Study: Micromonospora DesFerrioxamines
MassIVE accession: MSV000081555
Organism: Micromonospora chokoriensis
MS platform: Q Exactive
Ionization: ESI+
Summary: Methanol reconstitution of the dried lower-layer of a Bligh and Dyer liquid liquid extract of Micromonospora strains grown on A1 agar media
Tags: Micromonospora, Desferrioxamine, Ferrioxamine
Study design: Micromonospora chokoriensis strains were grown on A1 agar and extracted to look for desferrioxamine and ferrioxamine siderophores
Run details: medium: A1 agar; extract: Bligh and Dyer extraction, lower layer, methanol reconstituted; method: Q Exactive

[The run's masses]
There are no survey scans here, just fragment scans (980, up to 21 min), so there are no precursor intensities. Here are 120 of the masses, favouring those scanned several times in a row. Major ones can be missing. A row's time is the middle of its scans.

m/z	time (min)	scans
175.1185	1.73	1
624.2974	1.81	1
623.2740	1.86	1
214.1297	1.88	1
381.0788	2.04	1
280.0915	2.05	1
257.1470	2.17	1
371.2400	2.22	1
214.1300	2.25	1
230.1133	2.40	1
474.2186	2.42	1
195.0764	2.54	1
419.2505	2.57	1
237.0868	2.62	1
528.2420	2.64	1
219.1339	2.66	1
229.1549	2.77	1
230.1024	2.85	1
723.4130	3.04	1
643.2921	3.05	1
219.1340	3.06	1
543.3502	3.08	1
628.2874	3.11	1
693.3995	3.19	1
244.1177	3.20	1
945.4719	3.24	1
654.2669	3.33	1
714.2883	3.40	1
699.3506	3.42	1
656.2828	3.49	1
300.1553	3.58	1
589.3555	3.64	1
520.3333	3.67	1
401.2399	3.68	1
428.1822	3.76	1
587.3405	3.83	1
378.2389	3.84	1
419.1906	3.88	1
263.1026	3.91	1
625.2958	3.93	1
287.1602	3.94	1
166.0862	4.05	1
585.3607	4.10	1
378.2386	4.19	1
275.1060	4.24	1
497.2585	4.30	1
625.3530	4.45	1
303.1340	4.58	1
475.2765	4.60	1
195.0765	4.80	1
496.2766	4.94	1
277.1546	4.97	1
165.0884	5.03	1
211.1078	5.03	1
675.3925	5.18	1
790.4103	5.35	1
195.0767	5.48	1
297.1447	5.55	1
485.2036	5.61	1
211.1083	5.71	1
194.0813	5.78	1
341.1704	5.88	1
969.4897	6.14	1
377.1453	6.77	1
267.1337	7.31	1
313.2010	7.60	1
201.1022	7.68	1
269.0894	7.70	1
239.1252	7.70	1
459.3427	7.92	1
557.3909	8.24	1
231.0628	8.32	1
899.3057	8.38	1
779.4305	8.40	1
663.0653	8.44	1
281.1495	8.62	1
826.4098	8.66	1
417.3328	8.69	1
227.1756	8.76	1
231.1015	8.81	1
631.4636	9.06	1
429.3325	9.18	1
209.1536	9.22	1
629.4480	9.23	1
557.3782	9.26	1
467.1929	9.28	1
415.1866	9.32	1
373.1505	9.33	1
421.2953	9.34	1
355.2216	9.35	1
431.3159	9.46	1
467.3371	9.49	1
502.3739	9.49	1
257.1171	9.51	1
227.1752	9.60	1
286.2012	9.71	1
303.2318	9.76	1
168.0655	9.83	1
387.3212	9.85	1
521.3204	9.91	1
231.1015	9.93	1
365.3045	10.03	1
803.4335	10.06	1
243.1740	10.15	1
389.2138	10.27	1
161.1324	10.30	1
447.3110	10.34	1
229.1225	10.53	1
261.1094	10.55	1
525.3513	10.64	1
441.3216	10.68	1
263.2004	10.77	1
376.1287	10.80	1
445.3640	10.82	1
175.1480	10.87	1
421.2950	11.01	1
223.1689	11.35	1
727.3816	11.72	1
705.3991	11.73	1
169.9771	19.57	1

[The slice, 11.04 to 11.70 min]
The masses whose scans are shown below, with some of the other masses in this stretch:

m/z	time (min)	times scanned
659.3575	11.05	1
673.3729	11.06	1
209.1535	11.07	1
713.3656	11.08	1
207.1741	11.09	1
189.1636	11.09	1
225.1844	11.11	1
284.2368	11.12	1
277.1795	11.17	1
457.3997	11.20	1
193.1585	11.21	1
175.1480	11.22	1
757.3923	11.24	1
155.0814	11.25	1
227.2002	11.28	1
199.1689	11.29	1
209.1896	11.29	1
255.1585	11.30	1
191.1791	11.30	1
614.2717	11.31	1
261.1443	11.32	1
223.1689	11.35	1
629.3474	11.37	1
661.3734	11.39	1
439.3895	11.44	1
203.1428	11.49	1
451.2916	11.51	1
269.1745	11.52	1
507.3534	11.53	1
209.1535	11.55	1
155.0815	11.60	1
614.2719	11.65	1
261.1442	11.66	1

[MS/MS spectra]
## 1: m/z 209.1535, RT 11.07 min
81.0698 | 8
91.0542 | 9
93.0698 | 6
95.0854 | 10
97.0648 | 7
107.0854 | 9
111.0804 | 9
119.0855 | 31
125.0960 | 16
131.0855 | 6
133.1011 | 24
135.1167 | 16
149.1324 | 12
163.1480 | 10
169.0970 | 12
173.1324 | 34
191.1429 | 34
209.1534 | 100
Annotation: Composition C13H21O2+; not identified further. Estimated probability 1.00.
Annotated peaks: 209.1534 C13H21O2+ (precursor) | 191.1429 C13H19O+ loss of H2O | 173.1324 C13H17+ loss of 2 H2O | 163.1480 C12H19+ loss of CH2O2 | 149.1324 C11H17+ loss of C2H4O2 | 135.1167 C10H15+ loss of C3H6O2 | 133.1011 C10H13+ loss of C3H8O2 | 131.0855 C10H11+ | 125.0960 C8H13O+ loss of C5H8O | 119.0855 C9H11+ loss of C4H10O2 | 111.0804 C7H11O+ loss of C6H10O | 107.0854 C8H11+ loss of C5H10O2 | 97.0648 C6H9O+ loss of C7H12O | 95.0854 C7H11+ loss of C6H10O2 | 93.0698 C7H9+ loss of C6H12O2 | 91.0542 C7H7+ loss of C6H14O2 | 81.0698 C6H9+ loss of C7H12O2

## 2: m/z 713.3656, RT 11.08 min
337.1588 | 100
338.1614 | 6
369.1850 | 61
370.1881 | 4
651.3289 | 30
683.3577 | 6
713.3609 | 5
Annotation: Candidate ion formulas, none certain: C26H57N4O18+ 0.09. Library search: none.

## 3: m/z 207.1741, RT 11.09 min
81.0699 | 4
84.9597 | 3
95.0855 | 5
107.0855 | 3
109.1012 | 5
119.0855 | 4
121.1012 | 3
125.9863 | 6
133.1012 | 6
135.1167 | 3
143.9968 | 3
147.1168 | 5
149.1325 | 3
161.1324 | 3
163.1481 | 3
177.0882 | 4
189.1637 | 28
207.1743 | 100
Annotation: Composition C14H23O+; not identified further. Estimated probability 1.00.
Annotated peaks: 207.1743 C14H23O+ (precursor) | 189.1637 C14H21+ loss of H2O | 163.1481 C12H19+ loss of C2H4O | 161.1324 C12H17+ loss of C2H6O | 149.1325 C11H17+ loss of C3H6O | 147.1168 C11H15+ loss of C3H8O | 135.1167 C10H15+ loss of C4H8O | 133.1012 C10H13+ loss of C4H10O | 121.1012 C9H13+ loss of C5H10O | 119.0855 C9H11+ loss of C5H12O | 109.1012 C8H13+ loss of C6H10O | 107.0855 C8H11+ loss of C6H12O | 95.0855 C7H11+ loss of C7H12O | 81.0699 C6H9+ loss of C8H14O

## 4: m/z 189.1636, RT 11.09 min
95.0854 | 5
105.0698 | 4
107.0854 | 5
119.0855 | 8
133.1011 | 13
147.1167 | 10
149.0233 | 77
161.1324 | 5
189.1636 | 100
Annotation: Composition C14H21+; not identified further.

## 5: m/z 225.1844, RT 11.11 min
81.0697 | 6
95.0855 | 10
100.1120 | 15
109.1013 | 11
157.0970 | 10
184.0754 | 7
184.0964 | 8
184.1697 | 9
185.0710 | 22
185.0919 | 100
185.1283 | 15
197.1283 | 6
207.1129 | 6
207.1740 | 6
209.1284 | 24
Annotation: By mass alone: 109.1013 C8H13+, 95.0855 C7H11+, 81.0697 C6H9+. No formula scored well. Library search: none.

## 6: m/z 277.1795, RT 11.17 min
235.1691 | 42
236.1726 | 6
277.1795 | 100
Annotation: Likely formula C17H24O3 ([M+H]+, ion C17H25O3+). Estimated probability 0.71.
Annotated peaks: 277.1795 C17H25O3+ (precursor) | 235.1691 C15H23O2+ loss of C2H2O
Structure candidates for C17H24O3 [M+H]+, most likely first: (3,6-ditert-butyl-2-formylphenyl) acetate, CC(=O)Oc1c(C(C)(C)C)ccc(C(C)(C)C)c1C=O (0.09) | (2,6-ditert-butyl-4-formylphenyl) acetate, CC(=O)Oc1c(C(C)(C)C)cc(C=O)cc1C(C)(C)C (0.04) | CC(=O)OC=C1C=C(C(C)(C)C)C(=O)C(C(C)(C)C)=C1 (0.03) | not listed (0.84)

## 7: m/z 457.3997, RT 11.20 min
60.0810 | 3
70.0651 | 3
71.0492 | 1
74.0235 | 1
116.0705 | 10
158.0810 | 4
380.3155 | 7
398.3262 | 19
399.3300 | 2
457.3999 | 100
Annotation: Mass differences fit C3H9N to 398.3262. Candidate ion formulas, none certain: C26H53N2O4+ 0.80. If right, neutral C26H52N2O4, [M+H]+. Assuming C26H53N2O4+: peaks explained: 398.3262 C23H44NO4+, 380.3155 C23H42NO3+, 158.0810 C7H12NO3+, 116.0705 C5H10NO2+, 74.0235 C2H4NO2+, 71.0492 C4H7O+, 70.0651 C4H8N+, 60.0810 C3H10N+. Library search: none.

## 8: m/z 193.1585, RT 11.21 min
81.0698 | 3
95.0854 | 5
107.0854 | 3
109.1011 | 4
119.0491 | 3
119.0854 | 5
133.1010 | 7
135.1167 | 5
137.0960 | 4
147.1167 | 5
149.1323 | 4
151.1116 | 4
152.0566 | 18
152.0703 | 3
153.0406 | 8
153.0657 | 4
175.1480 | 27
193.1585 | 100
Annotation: Likely formula C13H20O ([M+H]+, ion C13H21O+). Estimated probability 0.85.
Annotated peaks: 193.1585 C13H21O+ (precursor) | 175.1480 C13H19+ loss of H2O | 151.1116 C10H15O+ loss of C3H6 | 149.1323 C11H17+ loss of C2H4O | 147.1167 C11H15+ loss of C2H6O | 137.0960 C9H13O+ loss of C4H8 | 135.1167 C10H15+ loss of C3H6O | 133.1010 C10H13+ loss of C3H8O | 119.0854 C9H11+ loss of C4H10O | 109.1011 C8H13+ loss of C5H8O | 107.0854 C8H11+ loss of C5H10O | 95.0854 C7H11+ loss of C6H10O | 81.0698 C6H9+ loss of C7H12O
Structure candidates for C13H20O [M+H]+, most likely first: Ionone, CC(=O)C=CC1C(C)=CCCC1(C)C (0.35) | trideca-4,7,10-trienal, CCC=CCC=CCC=CCCC=O (0.15) | 2,8-dimethyltricyclo[6.2.1.01,5]undecan-7-one, CC1CCC2CC(=O)C3(C)CCC12C3 (0.04) | not listed (0.46)

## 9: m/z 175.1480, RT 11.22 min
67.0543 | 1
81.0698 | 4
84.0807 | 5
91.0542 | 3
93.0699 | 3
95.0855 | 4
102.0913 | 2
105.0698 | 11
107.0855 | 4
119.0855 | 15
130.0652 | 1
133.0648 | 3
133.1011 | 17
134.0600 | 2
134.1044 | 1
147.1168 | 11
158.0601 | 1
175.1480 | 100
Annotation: Comes out with scan 8, and together they fit one molecule, C13H20O, as [M+H]+ there and [M+H-H2O]+ here. Without that clue: Mass differences fit C2H4 to 147.1168, C3H6 to 133.1011, C4H8 to 119.0855, C5H8 to 107.0855. By mass alone: 147.1168 C11H15+, 133.1011 C10H13+, 119.0855 C9H11+, 107.0855 C8H11+, 105.0698 C8H9+, 95.0855 C7H11+, 93.0699 C7H9+, 91.0542 C7H7+, 81.0698 C6H9+, 67.0543 C5H7+. No formula scored well. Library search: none.

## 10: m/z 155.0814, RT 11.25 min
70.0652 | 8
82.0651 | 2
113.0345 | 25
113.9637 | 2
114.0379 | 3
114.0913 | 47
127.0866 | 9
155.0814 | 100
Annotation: Composition C7H11N2O2+; not identified further.

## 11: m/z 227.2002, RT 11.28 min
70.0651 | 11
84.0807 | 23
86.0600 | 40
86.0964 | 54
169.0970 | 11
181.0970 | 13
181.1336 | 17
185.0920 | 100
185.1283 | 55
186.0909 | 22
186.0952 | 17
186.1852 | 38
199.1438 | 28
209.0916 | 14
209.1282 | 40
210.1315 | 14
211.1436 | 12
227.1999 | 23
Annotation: No formula scored well. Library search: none.

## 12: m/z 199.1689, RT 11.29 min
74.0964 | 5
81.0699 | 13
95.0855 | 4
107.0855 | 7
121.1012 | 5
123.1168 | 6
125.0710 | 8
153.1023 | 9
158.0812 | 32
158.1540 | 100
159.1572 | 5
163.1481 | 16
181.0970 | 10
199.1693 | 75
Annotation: Ion formula probably C12H23O2+.

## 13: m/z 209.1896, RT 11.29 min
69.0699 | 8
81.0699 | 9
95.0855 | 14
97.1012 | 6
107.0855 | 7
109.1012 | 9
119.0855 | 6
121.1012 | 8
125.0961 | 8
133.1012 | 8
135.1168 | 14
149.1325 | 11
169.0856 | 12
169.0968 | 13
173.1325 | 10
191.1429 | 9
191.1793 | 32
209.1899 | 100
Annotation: Composition C14H25O+; not identified further. Estimated probability 1.00.
Annotated peaks: 209.1899 C14H25O+ (precursor) | 191.1793 C14H23+ loss of H2O | 149.1325 C11H17+ loss of C3H8O | 135.1168 C10H15+ loss of C4H10O | 125.0961 C8H13O+ loss of C6H12 | 121.1012 C9H13+ loss of C5H12O | 109.1012 C8H13+ loss of C6H12O | 107.0855 C8H11+ loss of C6H14O | 97.1012 C7H13+ loss of C7H12O | 95.0855 C7H11+ loss of C7H14O | 81.0699 C6H9+ loss of C8H16O | 69.0699 C5H9+ loss of C9H16O

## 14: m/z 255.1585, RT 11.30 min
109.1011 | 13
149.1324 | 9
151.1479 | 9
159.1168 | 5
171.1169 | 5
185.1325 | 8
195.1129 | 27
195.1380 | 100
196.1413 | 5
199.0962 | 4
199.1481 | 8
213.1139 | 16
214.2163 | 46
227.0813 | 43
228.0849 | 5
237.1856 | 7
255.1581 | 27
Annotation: Mass differences fit C2H4O2 to 195.1380, C6H10O4 to 109.1011. By mass alone: 151.1479 C11H19+, 149.1324 C11H17+, 109.1011 C8H13+. No formula scored well. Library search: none.

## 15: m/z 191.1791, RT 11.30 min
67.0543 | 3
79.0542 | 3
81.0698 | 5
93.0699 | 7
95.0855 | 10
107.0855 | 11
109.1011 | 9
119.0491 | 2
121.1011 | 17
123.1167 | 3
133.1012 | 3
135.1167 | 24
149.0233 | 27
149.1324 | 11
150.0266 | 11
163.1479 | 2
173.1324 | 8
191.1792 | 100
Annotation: Composition C14H23+; not identified further. Estimated probability 1.00.
Annotated peaks: 191.1792 C14H23+ (precursor) | 163.1479 C12H19+ loss of C2H4 | 149.1324 C11H17+ loss of C3H6 | 135.1167 C10H15+ loss of C4H8 | 133.1012 C10H13+ loss of C4H10 | 123.1167 C9H15+ loss of C5H8 | 121.1011 C9H13+ loss of C5H10 | 109.1011 C8H13+ loss of C6H10 | 107.0855 C8H11+ loss of C6H12 | 95.0855 C7H11+ loss of C7H12 | 93.0699 C7H9+ loss of C7H14 | 81.0698 C6H9+ loss of C8H14 | 79.0542 C6H7+ loss of C8H16 | 67.0543 C5H7+ loss of C9H16

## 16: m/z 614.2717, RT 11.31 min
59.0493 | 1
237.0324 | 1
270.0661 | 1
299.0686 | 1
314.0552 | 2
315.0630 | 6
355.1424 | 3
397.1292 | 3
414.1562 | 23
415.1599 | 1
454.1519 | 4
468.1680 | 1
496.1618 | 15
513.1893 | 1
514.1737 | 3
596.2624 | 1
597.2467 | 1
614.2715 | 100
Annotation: No formula scored well. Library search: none.

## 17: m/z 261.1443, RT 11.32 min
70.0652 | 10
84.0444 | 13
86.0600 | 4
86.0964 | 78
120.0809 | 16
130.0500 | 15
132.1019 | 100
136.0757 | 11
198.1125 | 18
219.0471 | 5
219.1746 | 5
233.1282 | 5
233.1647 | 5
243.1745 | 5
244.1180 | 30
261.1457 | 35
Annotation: Tentatively 2-[[(4S)-4-amino-4-carboxybutanoyl]amino]hexanoic acid, CCCCC(NC(=O)CCC(N)C(=O)O)C(=O)O or a related isomer (C11H20N2O5, [M+H]+). Estimated probability 0.51. Likely class: Carboxylic acids and derivatives.
Annotated peaks: 261.1457 C11H21N2O5+ (precursor) | 244.1180 C11H18NO5+ loss of NH3 | 198.1125 C10H16NO3+ loss of CH5NO2 | 136.0757 C8H10NO+ | 132.1019 C6H14NO2+ loss of C5H7NO3 | 130.0500 C5H8NO3+ loss of C6H13NO2 | 120.0809 C8H10N+ | 86.0964 C5H12N+ loss of C6H9NO5 | 86.0600 C4H8NO+ loss of C7H13NO4 | 84.0444 C4H6NO+ loss of C7H15NO4 | 70.0652 C4H8N+ loss of C7H13NO5

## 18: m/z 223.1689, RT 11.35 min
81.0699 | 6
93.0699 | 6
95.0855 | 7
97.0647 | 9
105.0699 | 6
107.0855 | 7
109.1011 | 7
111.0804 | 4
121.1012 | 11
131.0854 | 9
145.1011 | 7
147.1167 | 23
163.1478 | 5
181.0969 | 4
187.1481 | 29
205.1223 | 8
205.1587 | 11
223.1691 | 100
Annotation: Composition C14H23O2+; not identified further. Estimated probability 1.00.
Annotated peaks: 223.1691 C14H23O2+ (precursor) | 205.1587 C14H21O+ loss of H2O | 187.1481 C14H19+ loss of 2 H2O | 163.1478 C12H19+ loss of C2H4O2 | 147.1167 C11H15+ loss of C3H8O2 | 145.1011 C11H13+ | 121.1012 C9H13+ loss of C5H10O2 | 111.0804 C7H11O+ loss of C7H12O | 109.1011 C8H13+ loss of C6H10O2 | 107.0855 C8H11+ loss of C6H12O2 | 105.0699 C8H9+ loss of C6H14O2 | 97.0647 C6H9O+ loss of C8H14O | 95.0855 C7H11+ loss of C7H12O2 | 93.0699 C7H9+ loss of C7H14O2 | 81.0699 C6H9+ loss of C8H14O2

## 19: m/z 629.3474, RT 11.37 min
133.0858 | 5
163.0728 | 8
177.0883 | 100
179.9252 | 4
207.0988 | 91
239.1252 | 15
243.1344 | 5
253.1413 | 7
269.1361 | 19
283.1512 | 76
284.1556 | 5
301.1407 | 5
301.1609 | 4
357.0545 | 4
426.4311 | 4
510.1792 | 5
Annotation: Ion formula probably C26H50N6NaO10+. This ion alone may not settle the call. Estimated probability 0.88.
Annotated peaks: 357.0545 C11H14N2NaO10+ | 133.0858 C6H13O3+

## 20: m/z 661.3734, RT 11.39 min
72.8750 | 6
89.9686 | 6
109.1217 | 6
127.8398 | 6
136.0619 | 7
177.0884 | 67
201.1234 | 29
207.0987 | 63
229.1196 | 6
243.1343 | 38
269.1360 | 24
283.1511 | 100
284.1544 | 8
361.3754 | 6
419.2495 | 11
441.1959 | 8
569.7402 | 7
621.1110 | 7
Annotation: By mass alone: 136.0619 C5H6N5+. No formula scored well. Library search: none.

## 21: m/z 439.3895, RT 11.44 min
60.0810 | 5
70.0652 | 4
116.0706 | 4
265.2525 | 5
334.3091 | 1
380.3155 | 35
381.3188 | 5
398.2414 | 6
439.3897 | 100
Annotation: Mass differences fit C3H9N to 380.3155. By mass alone: 116.0706 C5H10NO2+, 70.0652 C4H8N+, 60.0810 C3H10N+. Candidate ion formulas, none certain: C26H51N2O3+ 0.42. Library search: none.

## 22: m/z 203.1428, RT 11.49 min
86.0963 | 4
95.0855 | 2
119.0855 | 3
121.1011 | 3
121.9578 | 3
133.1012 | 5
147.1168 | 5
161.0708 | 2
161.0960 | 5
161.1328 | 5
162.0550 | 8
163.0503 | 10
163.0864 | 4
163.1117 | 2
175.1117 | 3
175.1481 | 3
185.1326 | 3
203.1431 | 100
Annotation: Mass differences fit CO to 175.1481, C2H4 to 175.1117, C2H2O to 161.1328, C3H6 to 161.0960. By mass alone: 163.1117 C11H15O+, 161.1328 C12H17+, 147.1168 C11H15+, 133.1012 C10H13+, 121.1011 C9H13+, 119.0855 C9H11+, 95.0855 C7H11+. No formula scored well. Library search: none.

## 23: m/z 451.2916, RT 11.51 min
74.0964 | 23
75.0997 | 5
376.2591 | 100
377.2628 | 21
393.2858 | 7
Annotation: Mass differences fit C2H5NO2 to 376.2591. By mass alone: 74.0964 C4H12N+. Candidate ion formulas, none certain: C23H39N4O5+ 0.22. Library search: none.

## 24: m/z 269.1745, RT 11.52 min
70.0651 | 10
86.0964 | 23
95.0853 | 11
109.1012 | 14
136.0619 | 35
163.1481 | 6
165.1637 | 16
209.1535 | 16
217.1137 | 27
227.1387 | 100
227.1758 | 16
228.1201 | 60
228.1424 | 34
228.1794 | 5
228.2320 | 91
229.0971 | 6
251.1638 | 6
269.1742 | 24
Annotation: Mass differences fit C2H4O2 to 209.1535. By mass alone: 165.1637 C12H21+, 163.1481 C12H19+, 109.1012 C8H13+, 95.0853 C7H11+, 86.0964 C5H12N+, 70.0651 C4H8N+. No formula scored well. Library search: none.

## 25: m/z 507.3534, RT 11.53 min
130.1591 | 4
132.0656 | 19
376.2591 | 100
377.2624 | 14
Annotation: By mass alone: 132.0656 C5H10NO3+. Candidate ion formulas, none certain: C27H47N4O5+ 0.20. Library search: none.

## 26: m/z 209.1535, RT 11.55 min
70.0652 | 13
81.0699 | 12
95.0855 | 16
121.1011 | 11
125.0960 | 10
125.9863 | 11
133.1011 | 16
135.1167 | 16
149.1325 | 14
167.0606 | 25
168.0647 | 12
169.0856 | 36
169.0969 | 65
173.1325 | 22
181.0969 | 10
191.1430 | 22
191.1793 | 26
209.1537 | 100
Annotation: Mass differences fit H2O to 191.1430, 2 H2O to 173.1325, C2H4O2 to 149.1325. By mass alone: 149.1325 C11H17+, 135.1167 C10H15+, 133.1011 C10H13+, 125.0960 C8H13O+, 121.1011 C9H13+, 95.0855 C7H11+, 81.0699 C6H9+. No formula scored well. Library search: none.

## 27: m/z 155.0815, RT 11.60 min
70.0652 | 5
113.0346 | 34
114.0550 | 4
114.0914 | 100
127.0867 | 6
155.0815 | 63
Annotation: Composition C7H11N2O2+; not identified further. Some main peaks are unassigned, so the spectrum may be mixed.

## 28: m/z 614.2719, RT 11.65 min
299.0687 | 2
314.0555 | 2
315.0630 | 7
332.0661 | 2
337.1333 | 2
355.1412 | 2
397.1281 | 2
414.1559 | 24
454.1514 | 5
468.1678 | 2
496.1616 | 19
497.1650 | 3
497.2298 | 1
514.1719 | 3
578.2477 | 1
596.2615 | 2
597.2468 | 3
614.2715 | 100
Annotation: No formula scored well. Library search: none.

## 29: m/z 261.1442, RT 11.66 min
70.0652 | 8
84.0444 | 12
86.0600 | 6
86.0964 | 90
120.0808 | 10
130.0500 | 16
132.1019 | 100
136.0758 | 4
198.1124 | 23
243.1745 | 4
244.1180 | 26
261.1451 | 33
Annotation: Tentatively 2-[[(4S)-4-amino-4-carboxybutanoyl]amino]hexanoic acid, CCCCC(NC(=O)CCC(N)C(=O)O)C(=O)O or a related isomer (C11H20N2O5, [M+H]+). Estimated probability 0.51. Likely class: Carboxylic acids and derivatives.
Annotated peaks: 261.1451 C11H21N2O5+ (precursor) | 244.1180 C11H18NO5+ loss of NH3 | 198.1124 C10H16NO3+ loss of CH5NO2 | 136.0758 C8H10NO+ | 132.1019 C6H14NO2+ loss of C5H7NO3 | 130.0500 C5H8NO3+ loss of C6H13NO2 | 120.0808 C8H10N+ | 86.0964 C5H12N+ loss of C6H9NO5 | 86.0600 C4H8NO+ loss of C7H13NO4 | 84.0444 C4H6NO+ loss of C7H15NO4 | 70.0652 C4H8N+ loss of C7H13NO5

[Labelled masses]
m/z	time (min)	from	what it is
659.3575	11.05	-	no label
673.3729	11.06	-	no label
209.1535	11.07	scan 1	C13H21O2+
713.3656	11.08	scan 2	no label
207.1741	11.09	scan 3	C14H23O+
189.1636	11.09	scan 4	probably C14H21+
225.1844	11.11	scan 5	no label
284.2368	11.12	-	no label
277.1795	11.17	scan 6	probably C17H24O3 [M+H]+
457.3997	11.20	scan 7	no label
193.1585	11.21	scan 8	probably C13H20O [M+H]+
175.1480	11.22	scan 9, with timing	probably [M+H-H2O]+ of the molecule that gives 193.1585 (C13H20O)
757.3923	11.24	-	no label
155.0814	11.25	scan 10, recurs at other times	probably C7H11N2O2+ (perhaps background, or a peak's tail)
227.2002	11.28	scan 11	no label
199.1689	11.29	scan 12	tentatively C12H23O2+
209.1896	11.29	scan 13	C14H25O+
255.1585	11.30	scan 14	no label
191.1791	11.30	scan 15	C14H23+
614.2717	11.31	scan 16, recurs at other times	no label (perhaps background, or a peak's tail)
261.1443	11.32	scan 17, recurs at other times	tentatively 2-[[(4S)-4-amino-4-carboxybutanoyl]amino]hexanoic acid or an isomer, C11H20N2O5 [M+H]+ (perhaps background, or a peak's tail)
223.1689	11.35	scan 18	C14H23O2+
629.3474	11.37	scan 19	tentatively C26H50N6NaO10+
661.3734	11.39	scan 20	no label
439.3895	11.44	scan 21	no label
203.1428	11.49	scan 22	no label
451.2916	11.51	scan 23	no label
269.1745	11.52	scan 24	no label
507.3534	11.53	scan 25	no label
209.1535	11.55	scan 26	no label
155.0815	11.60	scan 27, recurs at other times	probably C7H11N2O2+ (the spectrum may be mixed) (perhaps background, or a peak's tail)
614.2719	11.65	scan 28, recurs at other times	no label (perhaps background, or a peak's tail)
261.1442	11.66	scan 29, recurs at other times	tentatively 2-[[(4S)-4-amino-4-carboxybutanoyl]amino]hexanoic acid or an isomer, C11H20N2O5 [M+H]+ (perhaps background, or a peak's tail)

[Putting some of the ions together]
- At 11.21 min, 2 masses probably come from one molecule, C13H20O: 193.1585 [M+H]+ and 175.1480 [M+H-H2O]+.